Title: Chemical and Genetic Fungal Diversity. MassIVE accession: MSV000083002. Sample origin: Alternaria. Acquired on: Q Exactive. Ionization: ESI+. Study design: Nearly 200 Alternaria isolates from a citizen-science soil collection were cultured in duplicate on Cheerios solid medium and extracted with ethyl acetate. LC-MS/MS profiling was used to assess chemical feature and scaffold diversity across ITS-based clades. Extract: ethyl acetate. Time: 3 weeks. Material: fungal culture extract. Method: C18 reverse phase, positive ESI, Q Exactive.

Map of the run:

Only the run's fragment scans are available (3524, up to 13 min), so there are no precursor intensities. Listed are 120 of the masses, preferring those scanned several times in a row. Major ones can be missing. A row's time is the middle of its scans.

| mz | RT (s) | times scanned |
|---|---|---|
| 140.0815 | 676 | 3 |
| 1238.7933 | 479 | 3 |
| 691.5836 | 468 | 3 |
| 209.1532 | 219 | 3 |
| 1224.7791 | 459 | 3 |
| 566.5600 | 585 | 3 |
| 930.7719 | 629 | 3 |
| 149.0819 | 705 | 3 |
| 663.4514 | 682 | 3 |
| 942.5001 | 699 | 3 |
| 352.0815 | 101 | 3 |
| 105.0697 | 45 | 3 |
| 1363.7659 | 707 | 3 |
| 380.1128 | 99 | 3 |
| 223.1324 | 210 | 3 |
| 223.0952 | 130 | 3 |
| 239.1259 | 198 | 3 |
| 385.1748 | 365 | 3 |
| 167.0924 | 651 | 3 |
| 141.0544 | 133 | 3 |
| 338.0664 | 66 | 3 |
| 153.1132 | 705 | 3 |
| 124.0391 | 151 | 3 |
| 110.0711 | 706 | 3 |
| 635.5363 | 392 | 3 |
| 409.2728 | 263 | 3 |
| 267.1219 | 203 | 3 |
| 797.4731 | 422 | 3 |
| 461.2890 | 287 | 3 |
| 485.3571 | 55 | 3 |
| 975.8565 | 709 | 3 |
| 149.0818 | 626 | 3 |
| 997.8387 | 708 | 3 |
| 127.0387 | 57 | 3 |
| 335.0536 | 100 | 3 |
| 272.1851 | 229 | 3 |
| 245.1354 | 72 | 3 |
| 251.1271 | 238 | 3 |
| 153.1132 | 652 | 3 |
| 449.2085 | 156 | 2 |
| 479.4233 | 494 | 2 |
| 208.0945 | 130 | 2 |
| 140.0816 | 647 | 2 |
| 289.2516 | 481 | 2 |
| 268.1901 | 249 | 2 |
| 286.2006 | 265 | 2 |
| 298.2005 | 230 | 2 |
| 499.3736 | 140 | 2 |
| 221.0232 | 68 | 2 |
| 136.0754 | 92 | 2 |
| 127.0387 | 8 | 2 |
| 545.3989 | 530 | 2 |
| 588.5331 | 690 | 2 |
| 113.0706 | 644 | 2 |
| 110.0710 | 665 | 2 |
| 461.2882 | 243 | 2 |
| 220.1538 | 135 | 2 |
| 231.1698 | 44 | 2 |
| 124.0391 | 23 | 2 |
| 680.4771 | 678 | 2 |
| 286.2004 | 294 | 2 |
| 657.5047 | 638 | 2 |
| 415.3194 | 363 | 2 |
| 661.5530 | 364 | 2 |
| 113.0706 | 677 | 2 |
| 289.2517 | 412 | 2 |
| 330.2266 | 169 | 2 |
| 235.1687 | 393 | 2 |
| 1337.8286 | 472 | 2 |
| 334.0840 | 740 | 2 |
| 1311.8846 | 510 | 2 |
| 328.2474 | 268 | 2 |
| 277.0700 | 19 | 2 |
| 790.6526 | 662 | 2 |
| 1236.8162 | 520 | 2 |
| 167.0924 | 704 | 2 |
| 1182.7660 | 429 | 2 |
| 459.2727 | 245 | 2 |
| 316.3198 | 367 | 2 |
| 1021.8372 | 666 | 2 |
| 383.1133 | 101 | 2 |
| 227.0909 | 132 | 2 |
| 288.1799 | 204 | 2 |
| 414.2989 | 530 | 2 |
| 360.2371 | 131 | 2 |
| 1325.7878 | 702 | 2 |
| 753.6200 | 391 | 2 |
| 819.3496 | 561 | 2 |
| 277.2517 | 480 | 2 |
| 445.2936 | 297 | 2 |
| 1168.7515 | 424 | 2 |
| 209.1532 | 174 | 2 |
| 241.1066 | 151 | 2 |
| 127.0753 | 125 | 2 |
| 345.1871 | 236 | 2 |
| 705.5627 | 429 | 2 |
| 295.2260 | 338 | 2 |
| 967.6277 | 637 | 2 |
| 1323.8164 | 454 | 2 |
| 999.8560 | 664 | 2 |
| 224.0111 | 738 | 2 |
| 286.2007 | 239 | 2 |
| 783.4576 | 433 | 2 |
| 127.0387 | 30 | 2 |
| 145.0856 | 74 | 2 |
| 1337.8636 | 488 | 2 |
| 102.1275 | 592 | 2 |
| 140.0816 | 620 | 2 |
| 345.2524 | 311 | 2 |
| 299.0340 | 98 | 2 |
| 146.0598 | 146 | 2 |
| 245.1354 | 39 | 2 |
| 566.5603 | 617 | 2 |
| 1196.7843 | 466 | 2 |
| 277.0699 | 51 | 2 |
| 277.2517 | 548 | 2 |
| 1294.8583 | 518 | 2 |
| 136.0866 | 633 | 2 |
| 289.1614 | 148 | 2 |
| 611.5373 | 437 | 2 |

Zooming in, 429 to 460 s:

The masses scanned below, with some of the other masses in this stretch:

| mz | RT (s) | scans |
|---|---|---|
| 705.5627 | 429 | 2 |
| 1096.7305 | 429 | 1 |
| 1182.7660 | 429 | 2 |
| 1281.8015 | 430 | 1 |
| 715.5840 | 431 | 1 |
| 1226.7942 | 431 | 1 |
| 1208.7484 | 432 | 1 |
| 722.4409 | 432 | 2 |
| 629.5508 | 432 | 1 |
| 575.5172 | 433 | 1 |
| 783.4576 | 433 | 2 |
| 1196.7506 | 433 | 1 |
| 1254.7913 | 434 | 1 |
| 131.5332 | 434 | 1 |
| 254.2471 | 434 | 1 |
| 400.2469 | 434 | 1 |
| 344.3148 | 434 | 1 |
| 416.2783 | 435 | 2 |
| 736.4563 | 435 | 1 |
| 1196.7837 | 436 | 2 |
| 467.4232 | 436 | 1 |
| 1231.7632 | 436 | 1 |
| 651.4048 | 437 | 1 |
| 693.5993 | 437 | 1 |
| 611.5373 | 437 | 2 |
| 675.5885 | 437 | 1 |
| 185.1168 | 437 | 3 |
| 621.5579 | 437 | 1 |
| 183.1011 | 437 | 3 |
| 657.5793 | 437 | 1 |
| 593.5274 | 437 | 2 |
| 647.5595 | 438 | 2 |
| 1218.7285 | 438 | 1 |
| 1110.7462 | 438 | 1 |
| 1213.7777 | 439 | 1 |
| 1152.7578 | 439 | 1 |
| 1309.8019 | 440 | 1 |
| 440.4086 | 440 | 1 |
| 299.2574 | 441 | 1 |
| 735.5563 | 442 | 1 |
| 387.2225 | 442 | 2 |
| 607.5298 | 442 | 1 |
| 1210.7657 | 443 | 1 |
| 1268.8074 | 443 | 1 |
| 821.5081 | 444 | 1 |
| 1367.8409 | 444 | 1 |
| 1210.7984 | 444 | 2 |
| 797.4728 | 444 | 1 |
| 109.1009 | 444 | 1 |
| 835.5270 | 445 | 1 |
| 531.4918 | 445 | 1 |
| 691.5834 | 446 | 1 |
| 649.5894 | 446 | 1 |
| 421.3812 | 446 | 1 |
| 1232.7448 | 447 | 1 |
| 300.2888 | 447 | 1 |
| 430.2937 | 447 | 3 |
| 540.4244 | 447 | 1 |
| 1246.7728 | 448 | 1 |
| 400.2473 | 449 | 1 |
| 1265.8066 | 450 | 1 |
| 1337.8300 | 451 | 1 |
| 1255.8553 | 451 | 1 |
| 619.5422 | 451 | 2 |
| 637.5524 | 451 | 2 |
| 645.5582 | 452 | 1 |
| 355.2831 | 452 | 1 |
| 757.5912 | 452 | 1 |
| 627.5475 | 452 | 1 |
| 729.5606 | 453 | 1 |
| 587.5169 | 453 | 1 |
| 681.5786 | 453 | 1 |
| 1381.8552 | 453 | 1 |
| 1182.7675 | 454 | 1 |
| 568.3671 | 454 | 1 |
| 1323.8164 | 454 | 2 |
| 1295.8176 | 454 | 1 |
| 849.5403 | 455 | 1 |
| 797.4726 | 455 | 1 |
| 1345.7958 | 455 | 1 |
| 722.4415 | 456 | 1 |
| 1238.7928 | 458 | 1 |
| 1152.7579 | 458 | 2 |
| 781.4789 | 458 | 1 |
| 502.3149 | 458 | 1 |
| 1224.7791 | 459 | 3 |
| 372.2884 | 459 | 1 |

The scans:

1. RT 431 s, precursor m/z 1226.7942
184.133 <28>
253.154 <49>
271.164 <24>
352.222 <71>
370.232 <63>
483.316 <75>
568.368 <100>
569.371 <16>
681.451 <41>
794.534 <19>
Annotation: Not annotated.

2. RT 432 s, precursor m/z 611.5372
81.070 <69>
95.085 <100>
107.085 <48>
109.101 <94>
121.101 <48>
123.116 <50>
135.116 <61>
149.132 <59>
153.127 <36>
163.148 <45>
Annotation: Level 4: C41H70O3 | [M+H]+.
Peak formulas, by exact mass:
  81.070 = C6H9+
  95.085 = C7H11+
  107.085 = C8H11+
  109.101 = C8H13+
  135.116 = C10H15+
  149.132 = C11H17+
  153.127 = C10H17O+
  163.148 = C12H19+

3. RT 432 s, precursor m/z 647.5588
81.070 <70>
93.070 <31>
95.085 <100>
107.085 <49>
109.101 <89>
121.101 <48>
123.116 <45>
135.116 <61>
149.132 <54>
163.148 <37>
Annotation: Level 3: related to DG 36:2, with +C2H2 (+26.0157 Da). (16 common, 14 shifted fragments) Ion C41H75O5+, neutral C41H74O5. Treat the relationship as a lead only.
Peak formulas, by exact mass:
  81.070 = C6H9+
  93.070 = C7H9+
  95.085 = C7H11+
  107.085 = C8H11+
  109.101 = C8H13+
  135.116 = C10H15+
  149.132 = C11H17+
  163.148 = C12H19+

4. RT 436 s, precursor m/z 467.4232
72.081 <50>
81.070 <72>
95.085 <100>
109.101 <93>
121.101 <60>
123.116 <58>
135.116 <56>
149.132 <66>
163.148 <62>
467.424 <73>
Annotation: Composition C33H55O+; not identified further. Likely class: Prenol lipids.
Peak formulas, by exact mass:
  81.070 = C6H9+
  95.085 = C7H11+
  109.101 = C8H13+
  135.116 = C10H15+
  149.132 = C11H17+
  163.148 = C12H19+
  467.424 = C33H55O+ precursor

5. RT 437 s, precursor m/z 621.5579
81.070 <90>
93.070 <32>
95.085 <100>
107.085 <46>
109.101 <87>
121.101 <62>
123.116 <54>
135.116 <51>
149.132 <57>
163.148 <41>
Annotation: Precursor ion composition C43H73O2+; no structure assigned.
Peak formulas, by exact mass:
  81.070 = C6H9+
  93.070 = C7H9+
  95.085 = C7H11+
  107.085 = C8H11+
  109.101 = C8H13+
  135.116 = C10H15+
  149.132 = C11H17+
  163.148 = C12H19+

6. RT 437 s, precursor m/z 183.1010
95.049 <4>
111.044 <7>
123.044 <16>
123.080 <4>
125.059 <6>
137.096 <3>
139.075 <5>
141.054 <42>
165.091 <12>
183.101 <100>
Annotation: Ion C10H15O3+, likely [M+H]+ of C10H14O3; structure open.
Peak formulas, by exact mass:
  95.049 = C6H7O+ (C4H8O2 lost)
  111.044 = C6H7O2+ (C4H8O lost)
  123.044 = C7H7O2+ (C3H8O lost)
  123.080 = C8H11O+ (C2H4O2 lost)
  125.059 = C7H9O2+ (C3H6O lost)
  137.096 = C9H13O+ (CH2O2 lost)
  139.075 = C8H11O2+ (C2H4O lost)
  141.054 = C7H9O3+ (C3H6 lost)
  165.091 = C10H13O2+ (H2O lost)
  183.101 = C10H15O3+ precursor

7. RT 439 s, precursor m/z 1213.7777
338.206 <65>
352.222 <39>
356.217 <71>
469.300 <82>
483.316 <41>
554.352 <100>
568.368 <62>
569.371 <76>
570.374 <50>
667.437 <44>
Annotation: Unassigned.

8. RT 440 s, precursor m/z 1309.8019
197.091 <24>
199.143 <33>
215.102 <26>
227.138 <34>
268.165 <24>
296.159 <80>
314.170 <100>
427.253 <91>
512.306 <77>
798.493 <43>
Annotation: Unassigned.

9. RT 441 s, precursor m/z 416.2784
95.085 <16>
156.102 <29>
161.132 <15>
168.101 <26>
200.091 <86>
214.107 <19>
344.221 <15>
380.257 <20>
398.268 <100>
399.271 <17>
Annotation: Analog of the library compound (CCC(C)c1c(O)c(C(=O)C2C3C(C)CC(C)CC3C=CC2C2(C)OC2C)c(O)n1C); mass difference -14.0157, -CH2. 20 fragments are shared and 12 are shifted. Likely C25H37NO4, observed as [M+H]+. Likely change: one CH2 fewer (demethylated form or lower homolog). Treat the relationship as a lead only.
Peak formulas, by exact mass:
  95.085 = C7H11+
  156.102 = C8H14NO2+
  161.132 = C12H17+
  168.101 = C9H14NO2+
  200.091 = C9H14NO4+
  214.107 = C10H16NO4+
  344.221 = C21H30NO3+ (C4H8O lost)
  380.257 = C25H34NO2+ (2 H2O lost)
  398.268 = C25H36NO3+ (H2O lost)

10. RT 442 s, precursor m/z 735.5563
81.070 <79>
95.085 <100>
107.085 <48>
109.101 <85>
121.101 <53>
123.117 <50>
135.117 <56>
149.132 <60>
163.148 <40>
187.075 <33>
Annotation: Fragments with one fitting formula: 163.148 C12H19+, 149.132 C11H17+, 135.117 C10H15+, 109.101 C8H13+, 107.085 C8H11+, 95.085 C7H11+, 81.070 C6H9+.

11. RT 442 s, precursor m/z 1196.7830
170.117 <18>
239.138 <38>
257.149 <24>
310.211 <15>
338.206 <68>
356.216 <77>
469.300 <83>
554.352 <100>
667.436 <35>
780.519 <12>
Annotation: Fragments with one fitting formula: 170.117 C9H16NO2+.

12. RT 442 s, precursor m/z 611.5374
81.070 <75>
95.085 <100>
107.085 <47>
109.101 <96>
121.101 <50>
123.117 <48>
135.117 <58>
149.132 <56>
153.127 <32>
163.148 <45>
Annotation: Formula C41H70O3 ([M+H]+), rings plus double bonds: 7. No structure assigned.
Peak formulas, by exact mass:
  81.070 = C6H9+
  95.085 = C7H11+
  107.085 = C8H11+
  109.101 = C8H13+
  135.117 = C10H15+
  149.132 = C11H17+
  153.127 = C10H17O+
  163.148 = C12H19+

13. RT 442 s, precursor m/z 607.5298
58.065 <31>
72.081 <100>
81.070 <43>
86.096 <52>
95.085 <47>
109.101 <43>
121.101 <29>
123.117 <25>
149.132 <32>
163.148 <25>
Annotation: Fragments with one fitting formula: 163.148 C12H19+, 149.132 C11H17+, 109.101 C8H13+, 95.085 C7H11+, 86.096 C5H12N+, 81.070 C6H9+, 72.081 C4H10N+, 58.065 C3H8N+.

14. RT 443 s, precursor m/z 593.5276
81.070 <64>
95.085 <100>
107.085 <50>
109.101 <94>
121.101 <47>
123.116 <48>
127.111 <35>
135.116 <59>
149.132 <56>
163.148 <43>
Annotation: Best ion formula, uncertain: C41H69O2+.
Peak formulas, by exact mass:
  81.070 = C6H9+
  95.085 = C7H11+
  107.085 = C8H11+
  109.101 = C8H13+
  127.111 = C8H15O+
  135.116 = C10H15+
  149.132 = C11H17+
  163.148 = C12H19+

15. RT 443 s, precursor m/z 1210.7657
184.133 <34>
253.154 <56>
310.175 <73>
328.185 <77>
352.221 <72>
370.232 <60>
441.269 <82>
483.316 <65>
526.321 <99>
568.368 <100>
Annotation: No annotation.

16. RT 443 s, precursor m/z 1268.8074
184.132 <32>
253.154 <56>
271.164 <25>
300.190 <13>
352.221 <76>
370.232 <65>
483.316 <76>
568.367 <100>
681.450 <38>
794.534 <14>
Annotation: Unknown.

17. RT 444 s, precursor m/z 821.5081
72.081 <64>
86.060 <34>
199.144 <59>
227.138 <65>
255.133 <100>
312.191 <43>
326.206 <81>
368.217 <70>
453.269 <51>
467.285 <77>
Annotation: Fragments with one fitting formula: 86.060 C4H8NO+, 72.081 C4H10N+.

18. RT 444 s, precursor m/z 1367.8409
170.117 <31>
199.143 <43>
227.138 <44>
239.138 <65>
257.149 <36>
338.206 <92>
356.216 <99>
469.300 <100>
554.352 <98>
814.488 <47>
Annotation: Fragments with one fitting formula: 170.117 C9H16NO2+.

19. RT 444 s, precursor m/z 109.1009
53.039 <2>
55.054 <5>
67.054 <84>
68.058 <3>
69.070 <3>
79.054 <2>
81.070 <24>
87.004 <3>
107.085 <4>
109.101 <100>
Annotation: Composition C8H13+; not identified further. Possibly formed in the source.
Peak formulas, by exact mass:
  55.054 = C4H7+ (C4H6 lost)
  67.054 = C5H7+ (C3H6 lost)
  81.070 = C6H9+ (C2H4 lost)
  109.101 = C8H13+ precursor

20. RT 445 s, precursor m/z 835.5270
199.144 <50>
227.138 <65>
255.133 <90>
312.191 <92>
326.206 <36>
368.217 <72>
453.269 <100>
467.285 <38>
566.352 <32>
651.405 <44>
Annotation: No confident match or formula.

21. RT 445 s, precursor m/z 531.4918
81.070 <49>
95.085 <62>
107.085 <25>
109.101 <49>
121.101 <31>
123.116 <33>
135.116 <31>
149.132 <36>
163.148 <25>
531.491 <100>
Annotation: Fragments with one fitting formula: 163.148 C12H19+, 149.132 C11H17+, 135.116 C10H15+, 109.101 C8H13+, 107.085 C8H11+, 95.085 C7H11+, 81.070 C6H9+.

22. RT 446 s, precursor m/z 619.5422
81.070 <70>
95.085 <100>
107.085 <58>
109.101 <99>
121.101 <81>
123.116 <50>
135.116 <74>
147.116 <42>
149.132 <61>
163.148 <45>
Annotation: The ion is best explained as C43H71O2+.
Peak formulas, by exact mass:
  81.070 = C6H9+
  95.085 = C7H11+
  107.085 = C8H11+
  109.101 = C8H13+
  135.116 = C10H15+
  147.116 = C11H15+
  149.132 = C11H17+
  163.148 = C12H19+

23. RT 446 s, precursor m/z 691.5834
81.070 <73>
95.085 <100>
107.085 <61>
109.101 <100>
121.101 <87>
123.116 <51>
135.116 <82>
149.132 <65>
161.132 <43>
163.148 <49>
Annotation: Fragments with one fitting formula: 163.148 C12H19+, 161.132 C12H17+, 149.132 C11H17+, 135.116 C10H15+, 109.101 C8H13+, 107.085 C8H11+, 95.085 C7H11+, 81.070 C6H9+.

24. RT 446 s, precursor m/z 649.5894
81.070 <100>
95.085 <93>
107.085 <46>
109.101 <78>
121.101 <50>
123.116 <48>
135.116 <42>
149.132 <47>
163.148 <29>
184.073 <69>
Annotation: Fragments with one fitting formula: 163.148 C12H19+, 149.132 C11H17+, 135.116 C10H15+, 109.101 C8H13+, 107.085 C8H11+, 95.085 C7H11+, 81.070 C6H9+.

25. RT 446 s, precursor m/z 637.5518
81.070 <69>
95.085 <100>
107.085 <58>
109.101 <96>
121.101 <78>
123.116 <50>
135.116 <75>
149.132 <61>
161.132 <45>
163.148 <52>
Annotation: Fragments with one fitting formula: 163.148 C12H19+, 161.132 C12H17+, 149.132 C11H17+, 135.116 C10H15+, 109.101 C8H13+, 107.085 C8H11+, 95.085 C7H11+, 81.070 C6H9+.

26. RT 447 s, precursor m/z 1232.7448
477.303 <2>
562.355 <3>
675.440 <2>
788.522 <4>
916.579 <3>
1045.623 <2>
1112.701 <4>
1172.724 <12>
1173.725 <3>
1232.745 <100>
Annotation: Losses from the precursor: C2H4O2 to 1172.724.

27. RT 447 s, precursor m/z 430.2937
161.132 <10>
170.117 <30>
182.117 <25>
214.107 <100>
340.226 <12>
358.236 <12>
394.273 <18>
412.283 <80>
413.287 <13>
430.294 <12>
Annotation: [M+H]+ of C26H39NO4; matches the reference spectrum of CCC(C)c1c(O)c(C(=O)C2C3C(C)CC(C)CC3C=CC2C2(C)OC2C)c(O)n1C.
Peak formulas, by exact mass:
  161.132 = C12H17+
  170.117 = C9H16NO2+ (piece *c1c(O)c(C(C)CC)n(C)c1O)
  182.117 = C10H16NO2+
  214.107 = C10H16NO4+
  340.226 = C22H30NO2+ (C4H10O2 lost)
  358.236 = C22H32NO3+ (piece *C1C=CC2CC(C)CC(C)C2C1C(=O)c1c(O)c(C(C)CC)n(C)c1O)
  394.273 = C26H36NO2+ (2 H2O lost)
  412.283 = C26H38NO3+ (H2O lost)
  430.294 = C26H40NO4+ precursor

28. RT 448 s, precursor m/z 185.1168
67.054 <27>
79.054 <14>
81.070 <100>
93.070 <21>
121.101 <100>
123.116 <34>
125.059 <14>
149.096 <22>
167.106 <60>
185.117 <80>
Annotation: Ion C10H17O3+, likely [M+H]+ of C10H16O3; structure open.
Peak formulas, by exact mass:
  67.054 = C5H7+
  79.054 = C6H7+
  81.070 = C6H9+
  93.070 = C7H9+ (C3H8O3 lost)
  125.059 = C7H9O2+ (C3H8O lost)
  149.096 = C10H13O+ (2 H2O lost)
  167.106 = C10H15O2+ (H2O lost)
  185.117 = C10H17O3+ precursor

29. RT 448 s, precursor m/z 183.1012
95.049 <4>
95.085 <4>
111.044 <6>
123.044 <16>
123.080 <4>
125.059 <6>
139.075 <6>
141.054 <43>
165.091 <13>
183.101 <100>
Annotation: Ion C10H15O3+, likely [M+H]+ of C10H14O3; structure open.
Peak formulas, by exact mass:
  95.049 = C6H7O+ (C4H8O2 lost)
  95.085 = C7H11+ (C3H4O3 lost)
  111.044 = C6H7O2+ (C4H8O lost)
  123.044 = C7H7O2+ (C3H8O lost)
  123.080 = C8H11O+ (C2H4O2 lost)
  125.059 = C7H9O2+ (C3H6O lost)
  139.075 = C8H11O2+ (C2H4O lost)
  141.054 = C7H9O3+ (C3H6 lost)
  165.091 = C10H13O2+ (H2O lost)
  183.101 = C10H15O3+ precursor

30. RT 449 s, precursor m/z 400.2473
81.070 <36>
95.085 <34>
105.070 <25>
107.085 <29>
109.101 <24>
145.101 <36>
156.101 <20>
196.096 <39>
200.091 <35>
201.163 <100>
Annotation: Tentative: Altersetin (C24H33NO4, [M+H]+), CC=CC=CC1C=CC2CC(C)CCC2C1(C)C(O)=C1C(=O)C(C(C)O)N=C1O, or a close isomer. Ambiguous: CC=CC=CC1C=CC2CC(C)CCC2C1(C)C(=O)c1c(O)[nH]c(C(C)O)c1O fits too. Class: Organoheterocyclic compounds / Pyrrolines.
Peak formulas, by exact mass:
  81.070 = C6H9+
  95.085 = C7H11+
  105.070 = C8H9+
  107.085 = C8H11+
  109.101 = C8H13+
  145.101 = C11H13+
  196.096 = C10H14NO3+
  201.163 = C15H21+

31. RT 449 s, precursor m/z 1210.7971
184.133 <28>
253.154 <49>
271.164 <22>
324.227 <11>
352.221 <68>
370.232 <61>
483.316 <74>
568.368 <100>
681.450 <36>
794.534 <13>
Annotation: No annotation.

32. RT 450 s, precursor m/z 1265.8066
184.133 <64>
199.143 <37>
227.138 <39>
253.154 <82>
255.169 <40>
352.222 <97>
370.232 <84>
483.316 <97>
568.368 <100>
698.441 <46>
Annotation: Not annotated.

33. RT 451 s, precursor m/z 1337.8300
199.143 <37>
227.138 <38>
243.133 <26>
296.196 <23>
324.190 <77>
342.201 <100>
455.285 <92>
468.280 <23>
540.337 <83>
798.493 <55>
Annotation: No confident match or formula.

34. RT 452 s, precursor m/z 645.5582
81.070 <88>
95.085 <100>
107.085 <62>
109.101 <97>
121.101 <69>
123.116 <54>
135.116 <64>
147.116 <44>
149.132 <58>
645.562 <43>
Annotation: Precursor ion composition C45H73O2+; no structure assigned.
Peak formulas, by exact mass:
  81.070 = C6H9+
  95.085 = C7H11+
  107.085 = C8H11+
  109.101 = C8H13+
  135.116 = C10H15+
  147.116 = C11H15+
  149.132 = C11H17+
  645.562 = C45H73O2+ precursor

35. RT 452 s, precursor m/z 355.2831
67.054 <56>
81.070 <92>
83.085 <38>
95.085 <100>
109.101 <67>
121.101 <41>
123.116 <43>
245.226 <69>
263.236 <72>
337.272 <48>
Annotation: Ion C21H39O4+, likely [M+H]+ of C21H38O4; structure open.
Peak formulas, by exact mass:
  67.054 = C5H7+
  81.070 = C6H9+
  83.085 = C6H11+
  95.085 = C7H11+
  109.101 = C8H13+
  245.226 = C18H29+
  263.236 = C18H31O+ (C3H8O3 lost)
  337.272 = C21H37O3+ (H2O lost)

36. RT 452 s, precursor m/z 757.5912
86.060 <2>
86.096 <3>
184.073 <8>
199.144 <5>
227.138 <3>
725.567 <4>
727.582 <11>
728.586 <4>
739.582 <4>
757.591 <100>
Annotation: Losses from the precursor: H2O to 739.582, CH2O to 727.582, CH4O to 725.567. Fragments with one fitting formula: 86.096 C5H12N+, 86.060 C4H8NO+.

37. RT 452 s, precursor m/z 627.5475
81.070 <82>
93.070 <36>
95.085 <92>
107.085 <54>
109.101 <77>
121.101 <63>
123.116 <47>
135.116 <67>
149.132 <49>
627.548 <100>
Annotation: Tentative formulas, best first: C45H71O+ 0.79; C38H76O4P+ 0.10. If C45H71O+: peaks explained: 149.132 C11H17+, 135.116 C10H15+, 109.101 C8H13+, 107.085 C8H11+, 95.085 C7H11+, 93.070 C7H9+, 81.070 C6H9+.

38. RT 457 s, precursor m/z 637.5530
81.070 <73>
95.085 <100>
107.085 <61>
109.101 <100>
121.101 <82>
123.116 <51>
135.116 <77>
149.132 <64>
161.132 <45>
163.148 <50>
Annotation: Ion C43H73O3+; neutral C43H72O3, RDBE 8; structure open.
Peak formulas, by exact mass:
  81.070 = C6H9+
  95.085 = C7H11+
  107.085 = C8H11+
  109.101 = C8H13+
  135.116 = C10H15+
  149.132 = C11H17+
  161.132 = C12H17+
  163.148 = C12H19+

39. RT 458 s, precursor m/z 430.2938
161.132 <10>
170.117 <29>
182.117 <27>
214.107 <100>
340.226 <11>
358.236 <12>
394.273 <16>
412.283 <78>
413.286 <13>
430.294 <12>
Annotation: [M+H]+ of C26H39NO4; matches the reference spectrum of CCC(C)c1c(O)c(C(=O)C2C3C(C)CC(C)CC3C=CC2C2(C)OC2C)c(O)n1C.
Peak formulas, by exact mass:
  161.132 = C12H17+
  170.117 = C9H16NO2+ (piece *c1c(O)c(C(C)CC)n(C)c1O)
  182.117 = C10H16NO2+
  214.107 = C10H16NO4+
  340.226 = C22H30NO2+ (C4H10O2 lost)
  358.236 = C22H32NO3+ (piece *C1C=CC2CC(C)CC(C)C2C1C(=O)c1c(O)c(C(C)CC)n(C)c1O)
  394.273 = C26H36NO2+ (2 H2O lost)
  412.283 = C26H38NO3+ (H2O lost)
  430.294 = C26H40NO4+ precursor

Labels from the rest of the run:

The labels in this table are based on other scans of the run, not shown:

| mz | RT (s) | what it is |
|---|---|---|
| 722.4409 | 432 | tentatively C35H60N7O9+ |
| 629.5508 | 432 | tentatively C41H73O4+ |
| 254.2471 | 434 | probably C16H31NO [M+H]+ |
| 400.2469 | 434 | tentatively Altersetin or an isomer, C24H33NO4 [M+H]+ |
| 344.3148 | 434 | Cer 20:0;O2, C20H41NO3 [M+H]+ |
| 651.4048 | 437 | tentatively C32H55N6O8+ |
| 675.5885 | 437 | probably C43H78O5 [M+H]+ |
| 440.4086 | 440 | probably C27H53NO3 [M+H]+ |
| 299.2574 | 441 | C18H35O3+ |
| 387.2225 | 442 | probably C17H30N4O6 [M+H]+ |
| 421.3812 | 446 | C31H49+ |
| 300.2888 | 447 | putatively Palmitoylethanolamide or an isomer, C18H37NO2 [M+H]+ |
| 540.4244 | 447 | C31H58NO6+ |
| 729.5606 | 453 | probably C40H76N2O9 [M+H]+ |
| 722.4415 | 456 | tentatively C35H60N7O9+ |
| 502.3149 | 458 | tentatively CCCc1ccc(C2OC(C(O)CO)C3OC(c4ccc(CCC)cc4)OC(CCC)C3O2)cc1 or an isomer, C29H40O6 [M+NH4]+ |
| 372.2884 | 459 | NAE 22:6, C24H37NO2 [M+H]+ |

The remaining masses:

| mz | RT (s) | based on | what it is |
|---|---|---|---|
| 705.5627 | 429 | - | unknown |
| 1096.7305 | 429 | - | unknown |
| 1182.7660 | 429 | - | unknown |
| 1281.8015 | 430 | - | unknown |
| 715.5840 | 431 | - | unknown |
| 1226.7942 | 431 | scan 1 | unknown |
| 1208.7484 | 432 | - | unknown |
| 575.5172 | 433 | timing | probably [M+H-2H2O]+ of the molecule that gives 611.5373 (C41H70O3) |
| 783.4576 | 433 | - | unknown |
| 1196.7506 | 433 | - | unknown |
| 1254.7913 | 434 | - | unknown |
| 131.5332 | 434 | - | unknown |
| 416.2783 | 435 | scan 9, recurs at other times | probably C25H37NO4 [M+H]+ (perhaps background, or a peak's tail) |
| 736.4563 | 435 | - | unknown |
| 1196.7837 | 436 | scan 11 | unknown |
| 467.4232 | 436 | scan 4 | C33H55O+ |
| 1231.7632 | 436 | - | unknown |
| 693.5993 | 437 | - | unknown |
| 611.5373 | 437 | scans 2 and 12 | probably C41H70O3 [M+H]+ |
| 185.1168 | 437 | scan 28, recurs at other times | probably C10H16O3 [M+H]+ (perhaps background, or a peak's tail) |
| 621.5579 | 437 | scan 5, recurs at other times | C43H73O2+ (perhaps background, or a peak's tail) |
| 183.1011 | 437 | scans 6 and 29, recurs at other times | probably C10H14O3 [M+H]+ (perhaps background, or a peak's tail) |
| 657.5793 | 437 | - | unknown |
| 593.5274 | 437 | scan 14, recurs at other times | tentatively C41H69O2+ (perhaps background, or a peak's tail) |
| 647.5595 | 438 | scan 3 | C41H75O5+ |
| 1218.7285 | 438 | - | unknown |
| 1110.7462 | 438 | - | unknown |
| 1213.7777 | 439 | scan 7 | unknown |
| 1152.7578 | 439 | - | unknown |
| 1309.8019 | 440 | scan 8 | unknown |
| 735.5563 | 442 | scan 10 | unknown |
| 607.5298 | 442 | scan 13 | unknown |
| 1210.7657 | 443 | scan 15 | unknown |
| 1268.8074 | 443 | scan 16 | unknown |
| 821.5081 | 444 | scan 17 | unknown |
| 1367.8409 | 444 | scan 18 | unknown |
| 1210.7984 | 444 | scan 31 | unknown |
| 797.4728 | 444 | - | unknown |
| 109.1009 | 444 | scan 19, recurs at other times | C8H13+ (perhaps background, or a peak's tail) |
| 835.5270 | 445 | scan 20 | unknown |
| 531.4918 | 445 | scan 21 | unknown |
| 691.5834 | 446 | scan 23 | unknown |
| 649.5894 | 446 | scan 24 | unknown |
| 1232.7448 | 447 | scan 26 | unknown |
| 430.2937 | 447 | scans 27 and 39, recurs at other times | putatively CCC(C)c1c(O)c(C(=O)C2C3C(C)CC(C)CC3C=CC2C2(C)OC2C)c(O)n1C, C26H39NO4 [M+H]+ (perhaps background, or a peak's tail) |
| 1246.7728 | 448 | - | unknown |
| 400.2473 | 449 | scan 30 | tentatively Altersetin or an isomer, C24H33NO4 [M+H]+ |
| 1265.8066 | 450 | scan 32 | unknown |
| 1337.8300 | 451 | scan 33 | unknown |
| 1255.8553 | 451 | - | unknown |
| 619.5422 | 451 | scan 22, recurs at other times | C43H71O2+ (perhaps background, or a peak's tail) |
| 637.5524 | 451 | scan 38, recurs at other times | C43H73O3+ (perhaps background, or a peak's tail) |
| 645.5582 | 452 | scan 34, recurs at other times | C45H73O2+ (perhaps background, or a peak's tail) |
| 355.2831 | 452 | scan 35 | probably C21H38O4 [M+H]+ |
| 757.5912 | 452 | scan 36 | unknown |
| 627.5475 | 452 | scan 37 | unknown |
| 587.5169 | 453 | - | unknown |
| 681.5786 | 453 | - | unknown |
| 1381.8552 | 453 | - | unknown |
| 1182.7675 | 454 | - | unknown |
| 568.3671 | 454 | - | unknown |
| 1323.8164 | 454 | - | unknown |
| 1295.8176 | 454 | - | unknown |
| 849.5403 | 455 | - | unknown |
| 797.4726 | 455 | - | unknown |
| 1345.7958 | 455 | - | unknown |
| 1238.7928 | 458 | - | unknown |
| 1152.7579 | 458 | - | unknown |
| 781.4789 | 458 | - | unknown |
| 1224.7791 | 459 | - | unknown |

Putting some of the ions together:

- At 437 s, 2 masses probably come from one molecule, C41H70O3: 611.5373 [M+H]+ and 575.5172 [M+H-2H2O]+.